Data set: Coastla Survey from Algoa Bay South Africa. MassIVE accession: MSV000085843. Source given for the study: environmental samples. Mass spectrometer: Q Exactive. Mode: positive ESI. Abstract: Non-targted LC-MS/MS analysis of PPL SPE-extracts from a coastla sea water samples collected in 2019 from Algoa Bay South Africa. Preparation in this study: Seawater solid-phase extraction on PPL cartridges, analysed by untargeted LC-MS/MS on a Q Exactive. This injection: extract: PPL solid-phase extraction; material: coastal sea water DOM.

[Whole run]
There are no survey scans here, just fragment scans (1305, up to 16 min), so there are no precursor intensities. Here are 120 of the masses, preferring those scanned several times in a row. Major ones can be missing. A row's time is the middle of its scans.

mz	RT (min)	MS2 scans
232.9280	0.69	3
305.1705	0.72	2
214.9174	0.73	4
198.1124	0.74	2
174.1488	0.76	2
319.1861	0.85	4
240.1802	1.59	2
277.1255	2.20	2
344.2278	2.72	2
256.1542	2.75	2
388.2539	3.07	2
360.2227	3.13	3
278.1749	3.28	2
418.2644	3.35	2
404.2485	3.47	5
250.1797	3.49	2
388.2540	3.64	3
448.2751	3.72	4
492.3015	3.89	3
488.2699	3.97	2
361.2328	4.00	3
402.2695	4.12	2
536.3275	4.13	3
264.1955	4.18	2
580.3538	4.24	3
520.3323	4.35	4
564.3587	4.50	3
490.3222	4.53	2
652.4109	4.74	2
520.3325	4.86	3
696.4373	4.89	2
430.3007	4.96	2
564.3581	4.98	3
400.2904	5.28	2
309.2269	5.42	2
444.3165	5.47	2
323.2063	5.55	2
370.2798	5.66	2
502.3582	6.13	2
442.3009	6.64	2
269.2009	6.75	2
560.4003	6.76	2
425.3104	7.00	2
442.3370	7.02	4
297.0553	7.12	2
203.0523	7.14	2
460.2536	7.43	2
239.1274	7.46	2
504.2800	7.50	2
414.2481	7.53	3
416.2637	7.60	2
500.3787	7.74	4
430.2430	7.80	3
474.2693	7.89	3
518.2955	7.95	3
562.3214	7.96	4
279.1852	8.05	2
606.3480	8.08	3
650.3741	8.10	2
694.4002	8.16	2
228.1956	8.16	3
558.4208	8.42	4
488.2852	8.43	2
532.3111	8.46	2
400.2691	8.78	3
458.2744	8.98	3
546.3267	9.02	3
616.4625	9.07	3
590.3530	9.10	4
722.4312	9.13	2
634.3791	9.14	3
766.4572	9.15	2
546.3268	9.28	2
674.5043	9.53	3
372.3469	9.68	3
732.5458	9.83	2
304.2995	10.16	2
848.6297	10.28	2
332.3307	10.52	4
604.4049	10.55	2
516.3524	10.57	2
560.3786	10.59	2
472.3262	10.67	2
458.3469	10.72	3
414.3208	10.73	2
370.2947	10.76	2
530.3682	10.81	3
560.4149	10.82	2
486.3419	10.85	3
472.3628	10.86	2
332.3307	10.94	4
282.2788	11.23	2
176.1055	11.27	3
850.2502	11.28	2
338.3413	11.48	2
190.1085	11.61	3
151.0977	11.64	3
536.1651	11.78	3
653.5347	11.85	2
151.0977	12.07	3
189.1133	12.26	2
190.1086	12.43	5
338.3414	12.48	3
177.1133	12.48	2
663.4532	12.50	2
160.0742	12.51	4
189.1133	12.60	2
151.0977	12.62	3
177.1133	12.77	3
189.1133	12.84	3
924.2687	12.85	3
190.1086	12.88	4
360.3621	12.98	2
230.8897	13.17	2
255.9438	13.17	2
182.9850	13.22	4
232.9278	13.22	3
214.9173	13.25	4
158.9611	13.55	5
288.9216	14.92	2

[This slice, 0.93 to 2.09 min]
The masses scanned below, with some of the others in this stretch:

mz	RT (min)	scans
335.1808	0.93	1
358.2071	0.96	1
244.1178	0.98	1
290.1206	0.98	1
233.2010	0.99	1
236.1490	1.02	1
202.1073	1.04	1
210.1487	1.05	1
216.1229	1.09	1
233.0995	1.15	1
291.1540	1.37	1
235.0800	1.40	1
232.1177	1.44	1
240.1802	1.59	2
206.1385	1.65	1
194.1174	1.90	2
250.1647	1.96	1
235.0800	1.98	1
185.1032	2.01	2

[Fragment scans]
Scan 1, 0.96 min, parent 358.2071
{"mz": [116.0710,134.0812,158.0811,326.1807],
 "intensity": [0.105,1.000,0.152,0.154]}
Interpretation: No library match. Ranked ion formulas (unconfirmed): C14H32NO9+ 0.82. Under C14H32NO9+: fragments: 158.0811 C7H12NO3+, 134.0812 C5H12NO3+, 116.0710 C5H10NO2+.

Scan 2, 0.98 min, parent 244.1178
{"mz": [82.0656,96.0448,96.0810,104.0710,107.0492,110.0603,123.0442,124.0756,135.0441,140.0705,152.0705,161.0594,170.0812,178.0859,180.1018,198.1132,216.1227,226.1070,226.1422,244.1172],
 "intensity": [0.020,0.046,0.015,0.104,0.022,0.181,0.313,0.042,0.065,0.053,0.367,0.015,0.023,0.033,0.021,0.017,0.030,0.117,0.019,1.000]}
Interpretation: C11H18NO5+; most likely C11H17NO5 as [M+H]+. No structure assigned.
Assigned peaks:
- m/z 82.0656 C5H8N+
- m/z 96.0448 C5H6NO+
- m/z 96.0810 C6H10N+
- m/z 104.0710 C4H10NO2+
- m/z 107.0492 C7H7O+
- m/z 110.0603 C6H8NO+
- m/z 123.0442 C7H7O2+
- m/z 124.0756 C7H10NO+
- m/z 135.0441 C8H7O2+
- m/z 140.0705 C7H10NO2+
- m/z 152.0705 C8H10NO2+ (loss of C3H8O3)
- m/z 161.0594 C10H9O2+
- m/z 170.0812 C8H12NO3+ (loss of C3H6O2)
- m/z 178.0859 C10H12NO2+
- m/z 180.1018 C10H14NO2+ (loss of CH2O2 + H2O)
- m/z 198.1132 C10H16NO3+ (loss of CH2O2)
- m/z 216.1227 C10H18NO4+ (loss of CO)
- m/z 226.1070 C11H16NO4+ (loss of H2O)
- m/z 244.1172 C11H18NO5+ precursor

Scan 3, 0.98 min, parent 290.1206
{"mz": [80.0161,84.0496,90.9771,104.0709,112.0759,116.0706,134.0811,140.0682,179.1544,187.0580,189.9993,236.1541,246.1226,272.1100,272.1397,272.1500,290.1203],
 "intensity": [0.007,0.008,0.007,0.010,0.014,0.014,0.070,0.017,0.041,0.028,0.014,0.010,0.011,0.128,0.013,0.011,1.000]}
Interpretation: Ion formula probably C10H21NNaO7+.

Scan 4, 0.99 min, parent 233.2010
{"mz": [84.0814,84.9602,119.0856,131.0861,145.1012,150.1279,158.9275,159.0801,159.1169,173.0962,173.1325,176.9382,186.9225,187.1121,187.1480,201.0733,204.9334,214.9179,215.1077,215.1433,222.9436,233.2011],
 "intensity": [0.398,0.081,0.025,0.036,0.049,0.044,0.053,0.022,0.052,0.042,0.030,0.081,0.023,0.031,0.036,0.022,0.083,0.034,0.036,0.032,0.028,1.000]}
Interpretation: C15H25N2+; most likely C15H24N2 as [M+H]+. No structure assigned.
Assigned peaks:
- m/z 84.0814 C5H10N+
- m/z 119.0856 C9H11+
- m/z 131.0861 C10H11+
- m/z 145.1012 C11H13+ (loss of C4H12N2)
- m/z 150.1279 C10H16N+ (loss of C5H9N)
- m/z 159.1169 C12H15+ (loss of C3H10N2)
- m/z 173.1325 C13H17+ (loss of C2H8N2)
- m/z 187.1480 C14H19+ (loss of CH6N2)
- m/z 233.2011 C15H25N2+ precursor

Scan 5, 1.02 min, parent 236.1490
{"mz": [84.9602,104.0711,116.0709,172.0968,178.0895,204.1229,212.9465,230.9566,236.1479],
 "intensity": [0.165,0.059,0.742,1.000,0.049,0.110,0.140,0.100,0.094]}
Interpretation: C10H22NO5+; most likely C10H21NO5 as [M+H]+. No structure assigned. Likely class: Carboxylic acids and derivatives.
Assigned peaks:
- m/z 104.0711 C4H10NO2+
- m/z 116.0709 C5H10NO2+
- m/z 172.0968 C8H14NO3+
- m/z 204.1229 C9H18NO4+ (loss of CH4O)
- m/z 236.1479 C10H22NO5+ precursor

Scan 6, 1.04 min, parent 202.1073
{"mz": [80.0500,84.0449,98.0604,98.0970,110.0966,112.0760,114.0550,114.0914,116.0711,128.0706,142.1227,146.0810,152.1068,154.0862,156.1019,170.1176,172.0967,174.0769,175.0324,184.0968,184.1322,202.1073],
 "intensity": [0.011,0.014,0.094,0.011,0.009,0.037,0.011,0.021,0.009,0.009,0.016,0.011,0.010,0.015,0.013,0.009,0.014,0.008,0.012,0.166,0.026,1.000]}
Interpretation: Ion formula C9H16NO4+; adduct and structure open.
Assigned peaks:
- m/z 80.0500 C5H6N+
- m/z 84.0449 C4H6NO+
- m/z 98.0604 C5H8NO+
- m/z 98.0970 C6H12N+
- m/z 110.0966 C7H12N+ (loss of C2H4O4)
- m/z 112.0760 C6H10NO+ (loss of C3H6O3)
- m/z 114.0550 C5H8NO2+ (loss of C4H8O2)
- m/z 114.0914 C6H12NO+ (loss of C3H4O3)
- m/z 116.0711 C5H10NO2+ (loss of C4H6O2)
- m/z 128.0706 C6H10NO2+ (loss of C3H6O2)
- m/z 146.0810 C6H12NO3+ (loss of C3H4O)
- m/z 154.0862 C8H12NO2+ (loss of CH4O2)
- m/z 156.1019 C8H14NO2+ (loss of CH2O2)
- m/z 172.0967 C8H14NO3+ (loss of CH2O)
- m/z 174.0769 C7H12NO4+ (loss of C2H4)
- m/z 184.0968 C9H14NO3+ (loss of H2O)
- m/z 202.1073 C9H16NO4+ precursor

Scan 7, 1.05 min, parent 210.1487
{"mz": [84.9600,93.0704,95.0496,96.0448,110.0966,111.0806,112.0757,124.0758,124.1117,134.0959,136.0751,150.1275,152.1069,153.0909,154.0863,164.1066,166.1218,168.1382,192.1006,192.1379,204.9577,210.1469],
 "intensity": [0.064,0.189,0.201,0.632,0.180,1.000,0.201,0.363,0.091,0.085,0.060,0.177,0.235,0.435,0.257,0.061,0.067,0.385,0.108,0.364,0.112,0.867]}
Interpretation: Ion formula C12H20NO2+; adduct and structure open.
Assigned peaks:
- m/z 93.0704 C7H9+
- m/z 95.0496 C6H7O+
- m/z 96.0448 C5H6NO+
- m/z 110.0966 C7H12N+
- m/z 111.0806 C7H11O+ (loss of C5H9NO)
- m/z 112.0757 C6H10NO+ (loss of C6H10O)
- m/z 124.0758 C7H10NO+ (loss of C5H10O)
- m/z 124.1117 C8H14N+ (loss of C4H6O2)
- m/z 134.0959 C9H12N+ (loss of C3H8O2)
- m/z 136.0751 C8H10NO+ (loss of C4H10O)
- m/z 150.1275 C10H16N+ (loss of C2H4O2)
- m/z 152.1069 C9H14NO+ (loss of C3H6O)
- m/z 153.0909 C9H13O2+ (loss of C3H7N)
- m/z 154.0863 C8H12NO2+ (loss of C4H8)
- m/z 164.1066 C10H14NO+ (loss of C2H6O)
- m/z 168.1382 C10H18NO+ (loss of C2H2O)
- m/z 192.1379 C12H18NO+ (loss of H2O)
- m/z 210.1469 C12H20NO2+ precursor

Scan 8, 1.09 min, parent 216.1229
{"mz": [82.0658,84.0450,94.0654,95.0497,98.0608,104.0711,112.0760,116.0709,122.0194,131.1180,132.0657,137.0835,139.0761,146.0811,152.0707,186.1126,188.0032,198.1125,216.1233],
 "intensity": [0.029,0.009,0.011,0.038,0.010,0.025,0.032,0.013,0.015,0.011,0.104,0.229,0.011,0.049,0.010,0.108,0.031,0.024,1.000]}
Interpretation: Ion formula C10H18NO4+; adduct and structure open.
Assigned peaks:
- m/z 82.0658 C5H8N+
- m/z 84.0450 C4H6NO+
- m/z 94.0654 C6H8N+
- m/z 95.0497 C6H7O+
- m/z 98.0608 C5H8NO+
- m/z 104.0711 C4H10NO2+
- m/z 112.0760 C6H10NO+
- m/z 116.0709 C5H10NO2+
- m/z 132.0657 C5H10NO3+ (loss of C5H8O)
- m/z 137.0835 C8H11NO+•
- m/z 139.0761 C8H11O2+ (loss of C2H7NO2)
- m/z 146.0811 C6H12NO3+ (loss of C4H6O)
- m/z 152.0707 C8H10NO2+
- m/z 186.1126 C9H16NO3+ (loss of CH2O)
- m/z 198.1125 C10H16NO3+ (loss of H2O)
- m/z 216.1233 C10H18NO4+ precursor

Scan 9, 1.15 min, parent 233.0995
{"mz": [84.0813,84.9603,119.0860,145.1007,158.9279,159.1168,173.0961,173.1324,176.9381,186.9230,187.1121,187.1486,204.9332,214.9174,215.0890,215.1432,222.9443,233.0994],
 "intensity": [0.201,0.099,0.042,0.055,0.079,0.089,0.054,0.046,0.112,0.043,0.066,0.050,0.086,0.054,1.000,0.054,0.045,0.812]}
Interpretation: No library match. No confident formula. Mass differences fit H2O to 215.0890. Small ions: 159.1168 C12H15+, 84.0813 C5H10N+. Often a marker: 84.0813 (lysine or pipecolate immonium); isomers are possible.

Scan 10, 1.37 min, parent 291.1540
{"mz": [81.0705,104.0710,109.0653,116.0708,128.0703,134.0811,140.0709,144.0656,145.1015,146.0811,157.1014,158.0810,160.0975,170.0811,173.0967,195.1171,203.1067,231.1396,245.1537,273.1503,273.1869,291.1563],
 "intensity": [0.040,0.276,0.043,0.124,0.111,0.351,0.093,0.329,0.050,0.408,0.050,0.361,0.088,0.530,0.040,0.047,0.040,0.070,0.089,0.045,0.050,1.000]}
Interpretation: Possibly a dimer of the ion at 146.0811. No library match. Ranked ion formulas (unconfirmed): C12H23N2O6+ 0.15. Small ions: 160.0975 C7H14NO3+, 157.1014 C12H13+, 146.0811 C6H12NO3+, 145.1015 C11H13+, 144.0656 C6H10NO3+, 140.0709 C7H10NO2+, 134.0811 C5H12NO3+, 116.0708 C5H10NO2+, 109.0653 C7H9O+, 104.0710 C4H10NO2+, 81.0705 C6H9+.

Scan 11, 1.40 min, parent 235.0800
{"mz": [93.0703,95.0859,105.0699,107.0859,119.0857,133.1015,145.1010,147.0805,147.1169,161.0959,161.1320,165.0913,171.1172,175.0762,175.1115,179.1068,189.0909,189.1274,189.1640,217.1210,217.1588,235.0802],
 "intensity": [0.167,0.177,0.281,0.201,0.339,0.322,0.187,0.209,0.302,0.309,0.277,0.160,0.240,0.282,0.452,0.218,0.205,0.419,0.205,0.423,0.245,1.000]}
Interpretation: Ion formula C8H12N4NaO3+; adduct and structure open. Another ion of the same compound would help confirm this. Much of the strong signal is not assigned to this ion.

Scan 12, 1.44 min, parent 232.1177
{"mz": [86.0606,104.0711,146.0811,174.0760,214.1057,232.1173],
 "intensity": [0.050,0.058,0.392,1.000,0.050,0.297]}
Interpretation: C10H18NO5+; most likely C10H17NO5 as [M+H]+. No structure assigned. Likely class: Carboxylic acids and derivatives.
Assigned peaks:
- m/z 86.0606 C4H8NO+
- m/z 104.0711 C4H10NO2+
- m/z 146.0811 C6H12NO3+ (loss of C4H6O2)
- m/z 174.0760 C7H12NO4+ (loss of C3H6O)
- m/z 232.1173 C10H18NO5+ precursor
Structure candidates for C10H17NO5 [M+H]+, most likely first:
- CC(=O)CC(C)NC(CCC(=O)O)C(=O)O (in silico) (21%)
- other (79%)

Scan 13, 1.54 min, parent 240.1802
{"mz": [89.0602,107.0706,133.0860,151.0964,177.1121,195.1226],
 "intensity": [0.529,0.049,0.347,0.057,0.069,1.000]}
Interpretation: Likely 3,6,9,12-Tetraoxatetradecan-1-ol, CCOCCOCCOCCOCCO (C10H22O5, [M+NH4]+). Likely class: Organooxygen compounds.
Assigned peaks:
- m/z 89.0602 C4H9O2+
- m/z 107.0706 C4H11O3+ (piece *OCCOCCO)
- m/z 151.0964 C6H15O4+ (piece *OCCOCCOCCO)
- m/z 177.1121 C8H17O4+
- m/z 195.1226 C8H19O5+ (loss of C2H7N)
Structure candidates for C10H22O5 [M+NH4]+, most likely first:
- 3,6,9,12-Tetraoxatetradecan-1-ol, CCOCCOCCOCCOCCO (73%)
- other (27%)

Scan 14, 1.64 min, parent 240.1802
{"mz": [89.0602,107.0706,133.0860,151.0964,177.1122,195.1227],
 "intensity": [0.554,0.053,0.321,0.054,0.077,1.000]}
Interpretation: Likely 3,6,9,12-Tetraoxatetradecan-1-ol, CCOCCOCCOCCOCCO (C10H22O5, [M+NH4]+). Likely class: Organooxygen compounds.
Assigned peaks:
- m/z 89.0602 C4H9O2+
- m/z 107.0706 C4H11O3+ (piece *OCCOCCO)
- m/z 151.0964 C6H15O4+ (piece *OCCOCCOCCO)
- m/z 177.1122 C8H17O4+
- m/z 195.1227 C8H19O5+ (loss of C2H7N)
Structure candidates for C10H22O5 [M+NH4]+, most likely first:
- 3,6,9,12-Tetraoxatetradecan-1-ol, CCOCCOCCOCCOCCO (73%)
- other (27%)

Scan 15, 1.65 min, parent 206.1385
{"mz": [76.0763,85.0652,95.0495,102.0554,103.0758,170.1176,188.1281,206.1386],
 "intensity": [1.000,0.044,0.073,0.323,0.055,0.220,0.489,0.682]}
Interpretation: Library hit: Dexpanthenol; C9H19NO4; [M+H]+; CC(C)(CO)C(O)C(=O)NCCCO.
Assigned peaks:
- m/z 76.0763 C3H10NO+
- m/z 85.0652 C5H9O+
- m/z 95.0495 C6H7O+
- m/z 102.0554 C4H8NO2+ (piece *C(=O)NCCCO)
- m/z 103.0758 C5H11O2+ (piece *C(O)C(C)(C)CO)
- m/z 170.1176 C9H16NO2+ (loss of 2 H2O)
- m/z 188.1281 C9H18NO3+ (loss of H2O)
- m/z 206.1386 C9H20NO4+ precursor

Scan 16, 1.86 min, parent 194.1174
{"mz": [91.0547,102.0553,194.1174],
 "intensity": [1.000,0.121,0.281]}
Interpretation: Ion formula C11H16NO2+; adduct and structure open.
Assigned peaks:
- m/z 91.0547 C7H7+
- m/z 102.0553 C4H8NO2+ (loss of C7H8)
- m/z 194.1174 C11H16NO2+ precursor

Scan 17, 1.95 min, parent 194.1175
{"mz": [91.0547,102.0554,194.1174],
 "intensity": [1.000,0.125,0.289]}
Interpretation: Ion formula C11H16NO2+; adduct and structure open.
Assigned peaks:
- m/z 91.0547 C7H7+
- m/z 102.0554 C4H8NO2+ (loss of C7H8)
- m/z 194.1174 C11H16NO2+ precursor

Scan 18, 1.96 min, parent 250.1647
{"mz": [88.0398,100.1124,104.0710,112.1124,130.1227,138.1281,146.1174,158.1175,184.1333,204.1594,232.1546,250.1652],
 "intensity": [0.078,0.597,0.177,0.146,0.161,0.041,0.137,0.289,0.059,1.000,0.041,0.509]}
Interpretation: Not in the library, but it fragments like a known compound (CC(C)CC(NCC(O)C(O)CO)C(=O)O) offset by +14.0157 = +CH2. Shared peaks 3, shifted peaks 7. Likely C11H23NO5, observed as [M+H]+. The formula is firmer than the structure.
Assigned peaks:
- m/z 88.0398 C3H6NO2+
- m/z 100.1124 C6H14N+
- m/z 104.0710 C4H10NO2+
- m/z 112.1124 C7H14N+
- m/z 146.1174 C7H16NO2+
- m/z 158.1175 C8H16NO2+ (loss of C3H8O3)
- m/z 204.1594 C10H22NO3+ (loss of CH2O2)
- m/z 232.1546 C11H22NO4+ (loss of H2O)
- m/z 250.1652 C11H24NO5+ precursor

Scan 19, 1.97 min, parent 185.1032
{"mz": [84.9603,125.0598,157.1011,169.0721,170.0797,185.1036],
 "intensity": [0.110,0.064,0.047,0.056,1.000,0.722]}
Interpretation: C7H13N4O2+; most likely C7H12N4O2 as [M+H]+. No structure assigned.
Assigned peaks:
- m/z 169.0721 C6H9N4O2+ (loss of CH4)
- m/z 170.0797 C6H10N4O2+•
- m/z 185.1036 C7H13N4O2+ precursor

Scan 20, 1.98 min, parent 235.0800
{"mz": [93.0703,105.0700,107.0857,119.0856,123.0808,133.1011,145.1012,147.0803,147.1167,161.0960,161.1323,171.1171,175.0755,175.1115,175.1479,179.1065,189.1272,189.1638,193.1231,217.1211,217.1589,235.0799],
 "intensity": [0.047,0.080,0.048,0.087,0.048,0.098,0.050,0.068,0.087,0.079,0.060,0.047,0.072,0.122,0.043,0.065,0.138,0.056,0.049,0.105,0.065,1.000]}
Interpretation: Ion formula C8H12N4NaO3+; adduct and structure open. Another ion of the same compound would help confirm this.

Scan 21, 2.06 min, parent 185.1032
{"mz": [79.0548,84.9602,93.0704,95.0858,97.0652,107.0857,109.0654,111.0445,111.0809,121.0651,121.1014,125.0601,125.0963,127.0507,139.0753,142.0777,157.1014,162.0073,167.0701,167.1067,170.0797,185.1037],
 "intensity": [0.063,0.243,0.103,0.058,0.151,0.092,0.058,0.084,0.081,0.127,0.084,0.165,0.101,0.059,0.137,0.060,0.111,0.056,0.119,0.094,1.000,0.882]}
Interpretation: C7H13N4O2+; most likely C7H12N4O2 as [M+H]+. No structure assigned.
Assigned peaks:
- m/z 127.0507 C5H7N2O2+ (loss of C2H6N2)
- m/z 139.0753 C6H9N3O+•
- m/z 167.0701 C7H9N3O2+•
- m/z 170.0797 C6H10N4O2+•
- m/z 185.1037 C7H13N4O2+ precursor

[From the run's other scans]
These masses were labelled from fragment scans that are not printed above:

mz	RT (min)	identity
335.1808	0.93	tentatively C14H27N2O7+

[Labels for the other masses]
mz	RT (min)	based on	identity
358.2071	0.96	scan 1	unknown
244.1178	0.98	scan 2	probably C11H17NO5 [M+H]+
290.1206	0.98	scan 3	tentatively C10H21NNaO7+
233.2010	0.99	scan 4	probably C15H24N2 [M+H]+
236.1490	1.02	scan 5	probably C10H21NO5 [M+H]+
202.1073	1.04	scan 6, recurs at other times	C9H16NO4+ (perhaps background, or a peak's tail)
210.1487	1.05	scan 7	C12H20NO2+
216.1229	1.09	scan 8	C10H18NO4+
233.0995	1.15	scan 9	unknown
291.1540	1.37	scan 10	unknown
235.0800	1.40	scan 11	probably C8H12N4NaO3+ (the spectrum may be mixed)
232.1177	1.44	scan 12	probably C10H17NO5 [M+H]+
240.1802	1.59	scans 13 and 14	likely 3,6,9,12-Tetraoxatetradecan-1-ol, C10H22O5 [M+NH4]+, usually a lab contaminant
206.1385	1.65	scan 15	putatively Dexpanthenol, C9H19NO4 [M+H]+
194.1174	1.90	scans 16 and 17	C11H16NO2+
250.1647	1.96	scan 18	probably C11H23NO5 [M+H]+
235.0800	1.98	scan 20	probably C8H12N4NaO3+
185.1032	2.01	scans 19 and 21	probably C7H12N4O2 [M+H]+